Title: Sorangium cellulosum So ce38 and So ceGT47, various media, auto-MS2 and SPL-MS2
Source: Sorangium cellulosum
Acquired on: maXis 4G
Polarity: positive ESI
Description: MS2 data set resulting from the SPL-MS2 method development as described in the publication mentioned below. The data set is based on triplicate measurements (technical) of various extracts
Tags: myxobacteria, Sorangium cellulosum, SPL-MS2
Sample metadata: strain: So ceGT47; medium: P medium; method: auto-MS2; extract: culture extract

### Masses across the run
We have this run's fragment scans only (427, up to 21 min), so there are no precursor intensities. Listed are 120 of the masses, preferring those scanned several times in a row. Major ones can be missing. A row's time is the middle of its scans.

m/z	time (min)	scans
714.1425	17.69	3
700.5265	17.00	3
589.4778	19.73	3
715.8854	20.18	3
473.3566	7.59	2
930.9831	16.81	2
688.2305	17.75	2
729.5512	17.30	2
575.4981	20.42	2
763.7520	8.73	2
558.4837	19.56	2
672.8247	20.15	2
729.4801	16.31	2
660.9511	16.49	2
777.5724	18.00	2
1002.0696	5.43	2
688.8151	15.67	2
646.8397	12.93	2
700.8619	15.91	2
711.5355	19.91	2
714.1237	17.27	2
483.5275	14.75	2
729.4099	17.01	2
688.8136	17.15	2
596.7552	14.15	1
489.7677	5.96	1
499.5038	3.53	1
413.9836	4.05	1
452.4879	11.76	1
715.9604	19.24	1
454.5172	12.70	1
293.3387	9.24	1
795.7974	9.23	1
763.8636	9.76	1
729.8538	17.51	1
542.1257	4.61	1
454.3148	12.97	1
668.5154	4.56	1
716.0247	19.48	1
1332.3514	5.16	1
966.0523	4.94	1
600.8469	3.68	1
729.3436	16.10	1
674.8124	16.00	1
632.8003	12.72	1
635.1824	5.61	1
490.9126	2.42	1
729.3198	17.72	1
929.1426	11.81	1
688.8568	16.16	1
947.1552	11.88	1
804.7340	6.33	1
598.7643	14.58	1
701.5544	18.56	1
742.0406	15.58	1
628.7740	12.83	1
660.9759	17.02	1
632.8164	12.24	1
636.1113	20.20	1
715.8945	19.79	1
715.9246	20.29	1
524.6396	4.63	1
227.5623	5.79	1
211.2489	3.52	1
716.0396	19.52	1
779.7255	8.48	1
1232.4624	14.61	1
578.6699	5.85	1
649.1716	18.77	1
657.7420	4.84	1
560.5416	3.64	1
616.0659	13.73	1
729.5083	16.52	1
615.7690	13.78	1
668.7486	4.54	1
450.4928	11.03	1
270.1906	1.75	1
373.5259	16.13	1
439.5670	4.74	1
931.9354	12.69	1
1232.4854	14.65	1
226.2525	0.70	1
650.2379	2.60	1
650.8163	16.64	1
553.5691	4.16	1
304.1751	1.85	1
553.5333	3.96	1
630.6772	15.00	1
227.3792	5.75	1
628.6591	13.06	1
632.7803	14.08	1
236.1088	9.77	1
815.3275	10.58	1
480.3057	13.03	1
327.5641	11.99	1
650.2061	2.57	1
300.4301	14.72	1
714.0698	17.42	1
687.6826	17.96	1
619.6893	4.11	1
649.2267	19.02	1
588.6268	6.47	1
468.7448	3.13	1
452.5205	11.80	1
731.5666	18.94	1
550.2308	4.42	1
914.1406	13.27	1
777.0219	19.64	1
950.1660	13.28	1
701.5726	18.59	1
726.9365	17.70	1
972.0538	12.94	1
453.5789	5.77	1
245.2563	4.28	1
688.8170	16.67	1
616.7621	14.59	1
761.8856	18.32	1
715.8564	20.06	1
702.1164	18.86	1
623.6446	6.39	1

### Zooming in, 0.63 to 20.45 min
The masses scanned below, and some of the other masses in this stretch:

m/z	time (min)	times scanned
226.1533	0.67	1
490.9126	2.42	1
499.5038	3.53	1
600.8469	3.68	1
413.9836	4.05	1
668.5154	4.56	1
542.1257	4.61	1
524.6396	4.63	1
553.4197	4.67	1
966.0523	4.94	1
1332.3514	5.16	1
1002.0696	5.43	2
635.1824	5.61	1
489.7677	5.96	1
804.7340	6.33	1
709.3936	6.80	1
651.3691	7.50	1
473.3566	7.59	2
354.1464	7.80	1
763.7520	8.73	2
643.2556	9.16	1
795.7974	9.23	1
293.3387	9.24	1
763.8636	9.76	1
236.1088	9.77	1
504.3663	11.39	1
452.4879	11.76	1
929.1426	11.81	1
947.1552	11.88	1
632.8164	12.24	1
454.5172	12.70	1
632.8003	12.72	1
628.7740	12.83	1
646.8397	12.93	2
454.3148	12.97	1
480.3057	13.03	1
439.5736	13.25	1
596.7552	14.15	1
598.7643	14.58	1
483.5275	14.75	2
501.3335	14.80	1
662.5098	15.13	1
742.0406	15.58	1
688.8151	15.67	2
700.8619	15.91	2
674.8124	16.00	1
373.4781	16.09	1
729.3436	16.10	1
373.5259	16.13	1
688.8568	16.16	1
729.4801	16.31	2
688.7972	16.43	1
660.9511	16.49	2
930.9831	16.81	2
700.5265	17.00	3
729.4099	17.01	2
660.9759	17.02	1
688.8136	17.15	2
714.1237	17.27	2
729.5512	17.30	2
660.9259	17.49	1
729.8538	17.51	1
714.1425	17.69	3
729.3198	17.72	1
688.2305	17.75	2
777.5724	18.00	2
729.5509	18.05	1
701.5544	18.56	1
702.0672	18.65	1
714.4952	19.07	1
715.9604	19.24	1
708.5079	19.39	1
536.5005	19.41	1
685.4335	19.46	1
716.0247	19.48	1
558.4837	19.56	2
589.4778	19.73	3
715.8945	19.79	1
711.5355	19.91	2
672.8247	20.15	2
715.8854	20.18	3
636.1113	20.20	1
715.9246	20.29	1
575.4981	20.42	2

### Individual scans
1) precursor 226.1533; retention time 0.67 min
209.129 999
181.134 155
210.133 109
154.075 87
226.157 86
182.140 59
Composition C11H20N3O2+; not identified further.
Assigned peaks: 226.157 = precursor; 209.129 = C11H17N2O2+ (NH3 lost); 181.134 = C10H17N2O+ (CH3NO lost)

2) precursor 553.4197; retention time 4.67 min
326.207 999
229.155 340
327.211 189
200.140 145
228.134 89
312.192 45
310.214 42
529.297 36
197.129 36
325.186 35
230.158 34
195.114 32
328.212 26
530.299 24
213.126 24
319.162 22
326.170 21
Tentative formulas, best first: C31H57N2O6+, score 0.18.

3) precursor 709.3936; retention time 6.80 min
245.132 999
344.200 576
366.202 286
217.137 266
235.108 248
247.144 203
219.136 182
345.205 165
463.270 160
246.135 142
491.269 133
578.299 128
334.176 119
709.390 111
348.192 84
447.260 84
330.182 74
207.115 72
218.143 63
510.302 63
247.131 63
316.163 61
Ion formula probably C34H57N6O8S+.
Assigned peaks: 709.390 = precursor; 578.299 = C28H44N5O6S+ (C6H13NO2 lost); 348.192 = C18H26N3O4+; 334.176 = C17H24N3O4+; 247.144 = C14H19N2O2+; 235.108 = C12H15N2O3+; 219.136 = C10H15N6+; 217.137 = C10H21N2OS+

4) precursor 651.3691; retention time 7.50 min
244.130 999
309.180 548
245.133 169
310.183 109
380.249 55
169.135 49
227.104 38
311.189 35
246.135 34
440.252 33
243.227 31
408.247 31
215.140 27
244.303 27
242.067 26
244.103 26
Likely formula C31H50N6O9 ([M+H]+, ion C31H51N6O9+).
Assigned peaks: 380.249 = C15H34N5O6+; 244.130 = C10H18N3O4+

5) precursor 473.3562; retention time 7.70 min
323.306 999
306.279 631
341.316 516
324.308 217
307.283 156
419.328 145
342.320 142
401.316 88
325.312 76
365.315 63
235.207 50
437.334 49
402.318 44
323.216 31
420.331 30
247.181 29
Mass differences fit 3 H2O to 419.328, C5H8O4 to 341.316.

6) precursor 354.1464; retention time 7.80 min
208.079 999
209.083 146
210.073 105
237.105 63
Composition C16H24N3O4S+; not identified further.
Assigned peaks: 237.105 = C12H17N2OS+ (C4H7NO3 lost); 208.079 = C11H14NOS+ (C5H10N2O3 lost)

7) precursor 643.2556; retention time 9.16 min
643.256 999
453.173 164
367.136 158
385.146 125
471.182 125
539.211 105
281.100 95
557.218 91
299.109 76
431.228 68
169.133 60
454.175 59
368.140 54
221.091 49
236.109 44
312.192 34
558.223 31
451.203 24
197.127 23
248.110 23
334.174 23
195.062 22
Likely CC(O)CC(=O)OC(C)CC(=O)OC(C)CC(=O)OC(C)CC(=O)OC(C)CC(=O)OC(C)CC(=O)OC(C)CC(=O)O (C28H44O15, [M+Na]+).
Structure candidates for C28H44O15 [M+Na]+, most likely first: CC(O)CC(=O)OC(C)CC(=O)OC(C)CC(=O)OC(C)CC(=O)OC(C)CC(=O)OC(C)CC(=O)OC(C)CC(=O)O: 0.74; something else: 0.26
Assigned peaks: 643.256 = precursor; 557.218 = C24H38NaO13+ (C4H6O2 lost); 451.203 = C16H35O14+ (C12H9NaO lost); 431.228 = C21H35O9+; 195.062 = C8H12NaO4+

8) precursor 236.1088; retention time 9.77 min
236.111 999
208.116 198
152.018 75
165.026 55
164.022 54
Ion formula probably C13H18NOS+.
Assigned peaks: 236.111 = precursor; 208.116 = C12H18NS+ (CO lost); 152.018 = C7H6NOS+ (C6H12 lost)

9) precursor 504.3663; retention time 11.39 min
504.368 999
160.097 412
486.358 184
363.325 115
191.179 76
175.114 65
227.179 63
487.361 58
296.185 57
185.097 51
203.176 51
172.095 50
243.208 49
Ion formula probably C30H50NO5+.
Assigned peaks: 504.368 = precursor; 486.358 = C30H48NO4+ (H2O lost); 363.325 = C24H43O2+ (C6H7NO3 lost); 296.185 = C16H26NO4+; 227.179 = C17H23+; 191.179 = C14H23+; 185.097 = C13H13O+; 160.097 = C7H14NO3+

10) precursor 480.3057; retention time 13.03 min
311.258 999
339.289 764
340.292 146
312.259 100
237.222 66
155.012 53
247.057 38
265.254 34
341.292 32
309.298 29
Level 3: LPE 18:1 | C23H46NO7P | [M+H]+. The chain is known only by its carbons and double bonds.
Assigned peaks: 339.289 = C21H39O3+ (C2H8NO4P lost); 311.258 = C19H35O3+ (C4H12NO4P lost); 237.222 = C16H29O+

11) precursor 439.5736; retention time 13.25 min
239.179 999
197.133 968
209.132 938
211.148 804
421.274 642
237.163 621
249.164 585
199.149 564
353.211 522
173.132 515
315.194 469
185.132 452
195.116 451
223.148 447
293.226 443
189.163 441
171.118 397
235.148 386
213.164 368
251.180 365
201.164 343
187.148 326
Fragments with one fitting formula: 173.132 C13H17+, 171.118 C13H15+.

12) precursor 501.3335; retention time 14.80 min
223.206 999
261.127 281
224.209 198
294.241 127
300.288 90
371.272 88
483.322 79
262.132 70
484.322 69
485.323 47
Tentative formulas, best first: C29H45N2O5+, score 0.25.

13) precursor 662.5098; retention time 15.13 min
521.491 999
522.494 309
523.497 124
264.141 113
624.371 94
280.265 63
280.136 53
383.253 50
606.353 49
Ion formula probably C36H73NO7P+.
Assigned peaks: 521.491 = C34H65O3+ (C2H8NO4P lost); 383.253 = C18H40O6P+; 280.265 = C18H34NO+

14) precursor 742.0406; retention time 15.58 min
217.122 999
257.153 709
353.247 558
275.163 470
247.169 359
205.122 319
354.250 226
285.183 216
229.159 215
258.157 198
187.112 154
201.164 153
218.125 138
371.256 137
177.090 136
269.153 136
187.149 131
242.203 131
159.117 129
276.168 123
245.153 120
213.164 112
Fragments with one fitting formula: 159.117 C12H15+.

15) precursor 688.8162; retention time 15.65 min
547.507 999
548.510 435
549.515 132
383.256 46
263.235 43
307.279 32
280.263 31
Reads as inorganic or metal-containing ion.

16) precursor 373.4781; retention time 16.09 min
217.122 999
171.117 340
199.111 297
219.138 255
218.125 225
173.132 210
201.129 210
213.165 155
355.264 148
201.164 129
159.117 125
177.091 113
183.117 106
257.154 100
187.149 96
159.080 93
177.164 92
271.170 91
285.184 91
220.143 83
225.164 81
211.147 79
Fragments with one fitting formula: 173.132 C13H17+, 171.117 C13H15+, 159.117 C12H15+.

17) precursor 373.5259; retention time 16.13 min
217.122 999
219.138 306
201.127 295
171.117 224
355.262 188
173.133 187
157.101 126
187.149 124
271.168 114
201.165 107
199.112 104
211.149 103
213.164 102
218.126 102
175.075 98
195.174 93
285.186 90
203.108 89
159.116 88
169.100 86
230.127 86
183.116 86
Fragments with one fitting formula: 173.133 C13H17+, 171.117 C13H15+, 157.101 C12H13+.

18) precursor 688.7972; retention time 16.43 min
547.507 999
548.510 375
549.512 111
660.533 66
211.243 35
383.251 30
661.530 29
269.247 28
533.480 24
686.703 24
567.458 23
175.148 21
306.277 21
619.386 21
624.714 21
Reads as inorganic or metal-containing ion.

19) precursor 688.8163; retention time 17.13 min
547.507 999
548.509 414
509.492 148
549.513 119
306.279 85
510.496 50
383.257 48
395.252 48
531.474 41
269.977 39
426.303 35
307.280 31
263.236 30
Reads as inorganic or metal-containing ion.

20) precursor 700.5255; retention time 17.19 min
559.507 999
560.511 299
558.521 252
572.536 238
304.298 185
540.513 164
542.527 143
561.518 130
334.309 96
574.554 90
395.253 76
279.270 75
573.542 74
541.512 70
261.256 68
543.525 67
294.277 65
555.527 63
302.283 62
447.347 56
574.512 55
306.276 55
Likely formula C39H74NO7P ([M+H]+, ion C39H75NO7P+).
Assigned peaks: 574.554 = C38H72NO2+ (CH3O5P lost); 559.507 = C37H67O3+ (C2H8NO4P lost); 540.513 = C37H66NO+; 447.347 = C28H47O4+; 395.253 = C19H40O6P+; 334.309 = C22H40NO+; 304.298 = C21H38N+; 302.283 = C21H36N+; 294.277 = C19H36NO+; 261.256 = C19H33+

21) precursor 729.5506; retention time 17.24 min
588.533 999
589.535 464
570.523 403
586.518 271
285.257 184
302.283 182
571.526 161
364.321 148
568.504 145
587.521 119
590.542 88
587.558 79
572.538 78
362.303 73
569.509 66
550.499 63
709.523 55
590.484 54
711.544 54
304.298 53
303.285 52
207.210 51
[M+H]+ of PE-Cer 38:3;O3, C40H77N2O7P.
Assigned peaks: 711.544 = C40H76N2O6P+ (H2O lost); 588.533 = C38H70NO3+ (C2H8NO4P lost); 586.518 = C38H68NO3+; 572.538 = C38H70NO2+ (C2H8NO5P lost); 570.523 = C38H68NO2+; 364.321 = C23H42NO2+; 362.303 = C23H40NO2+; 304.298 = C21H38N+; 302.283 = C21H36N+; 285.257 = C21H33+; 207.210 = C15H27+

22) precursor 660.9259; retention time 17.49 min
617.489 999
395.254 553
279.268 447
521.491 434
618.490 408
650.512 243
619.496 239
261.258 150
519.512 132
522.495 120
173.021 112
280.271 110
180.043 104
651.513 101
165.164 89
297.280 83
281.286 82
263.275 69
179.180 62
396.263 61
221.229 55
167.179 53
Fragments with one fitting formula: 167.179 C12H23+, 165.164 C12H21+.

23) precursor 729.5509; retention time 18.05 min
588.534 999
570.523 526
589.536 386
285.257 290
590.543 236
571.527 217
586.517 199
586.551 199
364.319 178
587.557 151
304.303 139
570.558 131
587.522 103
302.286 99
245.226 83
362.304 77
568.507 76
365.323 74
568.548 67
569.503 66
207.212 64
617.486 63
Likely the lipid PE-Cer 38:3;O3 (C40H77N2O7P, [M+H]+).
Assigned peaks: 588.534 = C38H70NO3+ (C2H8NO4P lost); 586.517 = C38H68NO3+; 570.558 = C39H72NO+ (CH6NO6P lost); 570.523 = C38H68NO2+; 568.548 = C39H70NO+; 568.507 = C38H66NO2+; 364.319 = C23H42NO2+; 362.304 = C23H40NO2+; 302.286 = C21H36N+; 285.257 = C21H33+; 245.226 = C18H29+; 207.212 = C15H27+

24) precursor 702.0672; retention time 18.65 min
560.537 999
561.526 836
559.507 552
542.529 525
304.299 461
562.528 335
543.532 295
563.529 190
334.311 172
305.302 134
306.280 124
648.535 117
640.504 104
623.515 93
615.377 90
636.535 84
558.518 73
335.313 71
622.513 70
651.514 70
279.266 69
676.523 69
Ion formula probably C31H21NNaO17+. Much of the strong signal is not assigned to this ion.

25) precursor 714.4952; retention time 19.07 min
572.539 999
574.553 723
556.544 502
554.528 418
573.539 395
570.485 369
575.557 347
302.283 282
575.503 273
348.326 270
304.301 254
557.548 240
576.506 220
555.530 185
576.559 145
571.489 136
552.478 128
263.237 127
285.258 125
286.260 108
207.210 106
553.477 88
Tentative formulas, best first: C39H74NO6P2+, score 0.20.

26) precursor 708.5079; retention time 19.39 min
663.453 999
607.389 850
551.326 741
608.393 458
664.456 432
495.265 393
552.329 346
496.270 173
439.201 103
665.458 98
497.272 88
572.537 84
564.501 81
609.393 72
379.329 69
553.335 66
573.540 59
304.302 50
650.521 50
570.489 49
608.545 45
Tentative formulas, best first: C37H76NO7P2+, score 0.22. Mass differences fit C2H7N to 663.453.

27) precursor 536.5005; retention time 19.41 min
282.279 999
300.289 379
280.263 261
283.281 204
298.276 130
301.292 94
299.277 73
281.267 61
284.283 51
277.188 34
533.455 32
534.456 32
Ion formula probably C34H66NO3+.
Assigned peaks: 300.289 = C18H38NO2+; 298.276 = C18H36NO2+; 282.279 = C18H36NO+; 280.263 = C18H34NO+

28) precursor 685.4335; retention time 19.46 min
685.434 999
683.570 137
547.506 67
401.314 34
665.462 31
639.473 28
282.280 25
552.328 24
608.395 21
Ion formula probably C42H63NaO4P+. Another ion of the same compound would help confirm this.

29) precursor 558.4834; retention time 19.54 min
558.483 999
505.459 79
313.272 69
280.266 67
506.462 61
Ion formula probably C34H65NNaO3+. Another ion of the same compound would help confirm this.
Assigned peaks: 558.483 = precursor; 313.272 = C19H37O3+

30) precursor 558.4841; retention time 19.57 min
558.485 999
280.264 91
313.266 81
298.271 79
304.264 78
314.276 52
Ion formula probably C34H65NNaO3+. Another ion of the same compound would help confirm this.

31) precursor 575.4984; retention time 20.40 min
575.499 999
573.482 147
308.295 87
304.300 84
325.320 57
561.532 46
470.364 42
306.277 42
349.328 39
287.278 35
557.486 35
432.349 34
Ion formula probably C32H67N2O6+.

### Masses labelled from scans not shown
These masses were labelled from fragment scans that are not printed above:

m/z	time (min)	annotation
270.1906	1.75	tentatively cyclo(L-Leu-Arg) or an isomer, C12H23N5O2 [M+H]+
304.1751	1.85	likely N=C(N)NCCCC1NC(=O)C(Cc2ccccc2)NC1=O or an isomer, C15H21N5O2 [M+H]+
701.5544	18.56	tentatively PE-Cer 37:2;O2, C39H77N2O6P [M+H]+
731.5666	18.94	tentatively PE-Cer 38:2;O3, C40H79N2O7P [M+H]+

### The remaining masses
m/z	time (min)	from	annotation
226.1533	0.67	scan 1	C11H20N3O2+
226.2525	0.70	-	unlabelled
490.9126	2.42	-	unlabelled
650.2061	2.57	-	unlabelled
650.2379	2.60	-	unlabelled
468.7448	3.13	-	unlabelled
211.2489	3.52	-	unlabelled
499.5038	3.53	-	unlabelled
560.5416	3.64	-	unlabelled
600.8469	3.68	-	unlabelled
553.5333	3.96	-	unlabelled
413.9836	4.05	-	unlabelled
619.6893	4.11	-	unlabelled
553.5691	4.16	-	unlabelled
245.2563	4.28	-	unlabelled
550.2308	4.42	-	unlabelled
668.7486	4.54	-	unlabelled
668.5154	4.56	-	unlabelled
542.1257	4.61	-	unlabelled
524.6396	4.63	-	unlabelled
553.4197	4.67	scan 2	unlabelled
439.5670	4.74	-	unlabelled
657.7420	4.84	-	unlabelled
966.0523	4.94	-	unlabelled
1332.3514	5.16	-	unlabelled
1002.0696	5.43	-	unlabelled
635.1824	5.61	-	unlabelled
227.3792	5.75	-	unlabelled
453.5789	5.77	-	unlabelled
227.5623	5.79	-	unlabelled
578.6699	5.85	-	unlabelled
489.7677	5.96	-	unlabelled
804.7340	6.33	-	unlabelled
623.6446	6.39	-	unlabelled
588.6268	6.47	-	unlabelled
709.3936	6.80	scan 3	tentatively C34H57N6O8S+
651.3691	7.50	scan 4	probably C31H50N6O9 [M+H]+
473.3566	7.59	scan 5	unlabelled
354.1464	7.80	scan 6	C16H24N3O4S+
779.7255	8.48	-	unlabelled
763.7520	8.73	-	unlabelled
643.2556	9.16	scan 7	likely CC(O)CC(=O)OC(C)CC(=O)OC(C)CC(=O)OC(C)CC(=O)OC(C)CC(=O)OC(C)CC(=O)OC(C)CC(=O)O, C28H44O15 [M+Na]+, usually a lab contaminant
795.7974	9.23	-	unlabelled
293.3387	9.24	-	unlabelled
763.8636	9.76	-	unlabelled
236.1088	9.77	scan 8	tentatively C13H18NOS+
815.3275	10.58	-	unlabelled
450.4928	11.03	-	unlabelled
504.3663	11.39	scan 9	tentatively C30H50NO5+
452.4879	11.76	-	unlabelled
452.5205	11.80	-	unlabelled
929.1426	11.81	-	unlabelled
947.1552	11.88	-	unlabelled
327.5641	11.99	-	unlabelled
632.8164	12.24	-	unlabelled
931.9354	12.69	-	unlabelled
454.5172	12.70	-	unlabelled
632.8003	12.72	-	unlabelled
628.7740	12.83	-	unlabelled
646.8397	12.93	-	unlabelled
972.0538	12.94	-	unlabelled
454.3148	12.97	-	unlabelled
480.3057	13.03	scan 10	LPE 18:1, C23H46NO7P [M+H]+
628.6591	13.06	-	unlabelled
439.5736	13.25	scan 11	unlabelled
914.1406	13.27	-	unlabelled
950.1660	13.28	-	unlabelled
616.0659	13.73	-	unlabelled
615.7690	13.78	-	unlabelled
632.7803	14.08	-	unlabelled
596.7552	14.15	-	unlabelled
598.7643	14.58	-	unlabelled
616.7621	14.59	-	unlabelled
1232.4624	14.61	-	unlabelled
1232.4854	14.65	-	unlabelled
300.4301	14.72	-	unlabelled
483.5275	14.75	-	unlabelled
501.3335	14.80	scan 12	unlabelled
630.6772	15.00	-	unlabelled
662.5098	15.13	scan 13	tentatively C36H73NO7P+
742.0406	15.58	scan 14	unlabelled
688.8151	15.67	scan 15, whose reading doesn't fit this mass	unlabelled
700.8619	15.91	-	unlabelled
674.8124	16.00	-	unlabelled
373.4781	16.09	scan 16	unlabelled
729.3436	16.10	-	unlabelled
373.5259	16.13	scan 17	unlabelled
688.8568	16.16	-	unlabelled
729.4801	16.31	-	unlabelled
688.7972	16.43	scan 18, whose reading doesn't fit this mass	unlabelled
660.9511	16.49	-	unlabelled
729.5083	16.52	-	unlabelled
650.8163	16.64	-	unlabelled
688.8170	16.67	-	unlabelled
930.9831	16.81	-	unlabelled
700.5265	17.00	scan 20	probably C39H74NO7P [M+H]+
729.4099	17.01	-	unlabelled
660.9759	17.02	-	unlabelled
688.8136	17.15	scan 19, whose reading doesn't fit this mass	unlabelled
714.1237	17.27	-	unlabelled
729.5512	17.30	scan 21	PE-Cer 38:3;O3, C40H77N2O7P [M+H]+
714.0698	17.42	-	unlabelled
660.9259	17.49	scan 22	unlabelled
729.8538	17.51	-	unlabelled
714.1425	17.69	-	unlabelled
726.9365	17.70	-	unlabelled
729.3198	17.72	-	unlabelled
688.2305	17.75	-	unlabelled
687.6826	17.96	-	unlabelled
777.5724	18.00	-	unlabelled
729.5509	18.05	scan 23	likely PE-Cer 38:3;O3, C40H77N2O7P [M+H]+
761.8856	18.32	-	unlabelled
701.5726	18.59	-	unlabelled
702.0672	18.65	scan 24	tentatively C31H21NNaO17+ (the spectrum may be mixed)
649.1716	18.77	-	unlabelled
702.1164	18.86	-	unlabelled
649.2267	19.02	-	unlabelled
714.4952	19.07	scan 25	unlabelled
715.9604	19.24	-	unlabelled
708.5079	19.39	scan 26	unlabelled
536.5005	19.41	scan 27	tentatively C34H66NO3+
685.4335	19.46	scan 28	tentatively C42H63NaO4P+
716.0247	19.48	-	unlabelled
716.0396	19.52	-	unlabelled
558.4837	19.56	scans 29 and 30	tentatively C34H65NNaO3+
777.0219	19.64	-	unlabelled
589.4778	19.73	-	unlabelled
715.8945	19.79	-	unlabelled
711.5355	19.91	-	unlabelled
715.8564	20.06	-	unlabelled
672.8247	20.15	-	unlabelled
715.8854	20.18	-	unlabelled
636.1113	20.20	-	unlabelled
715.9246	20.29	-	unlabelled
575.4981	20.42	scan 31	tentatively C32H67N2O6+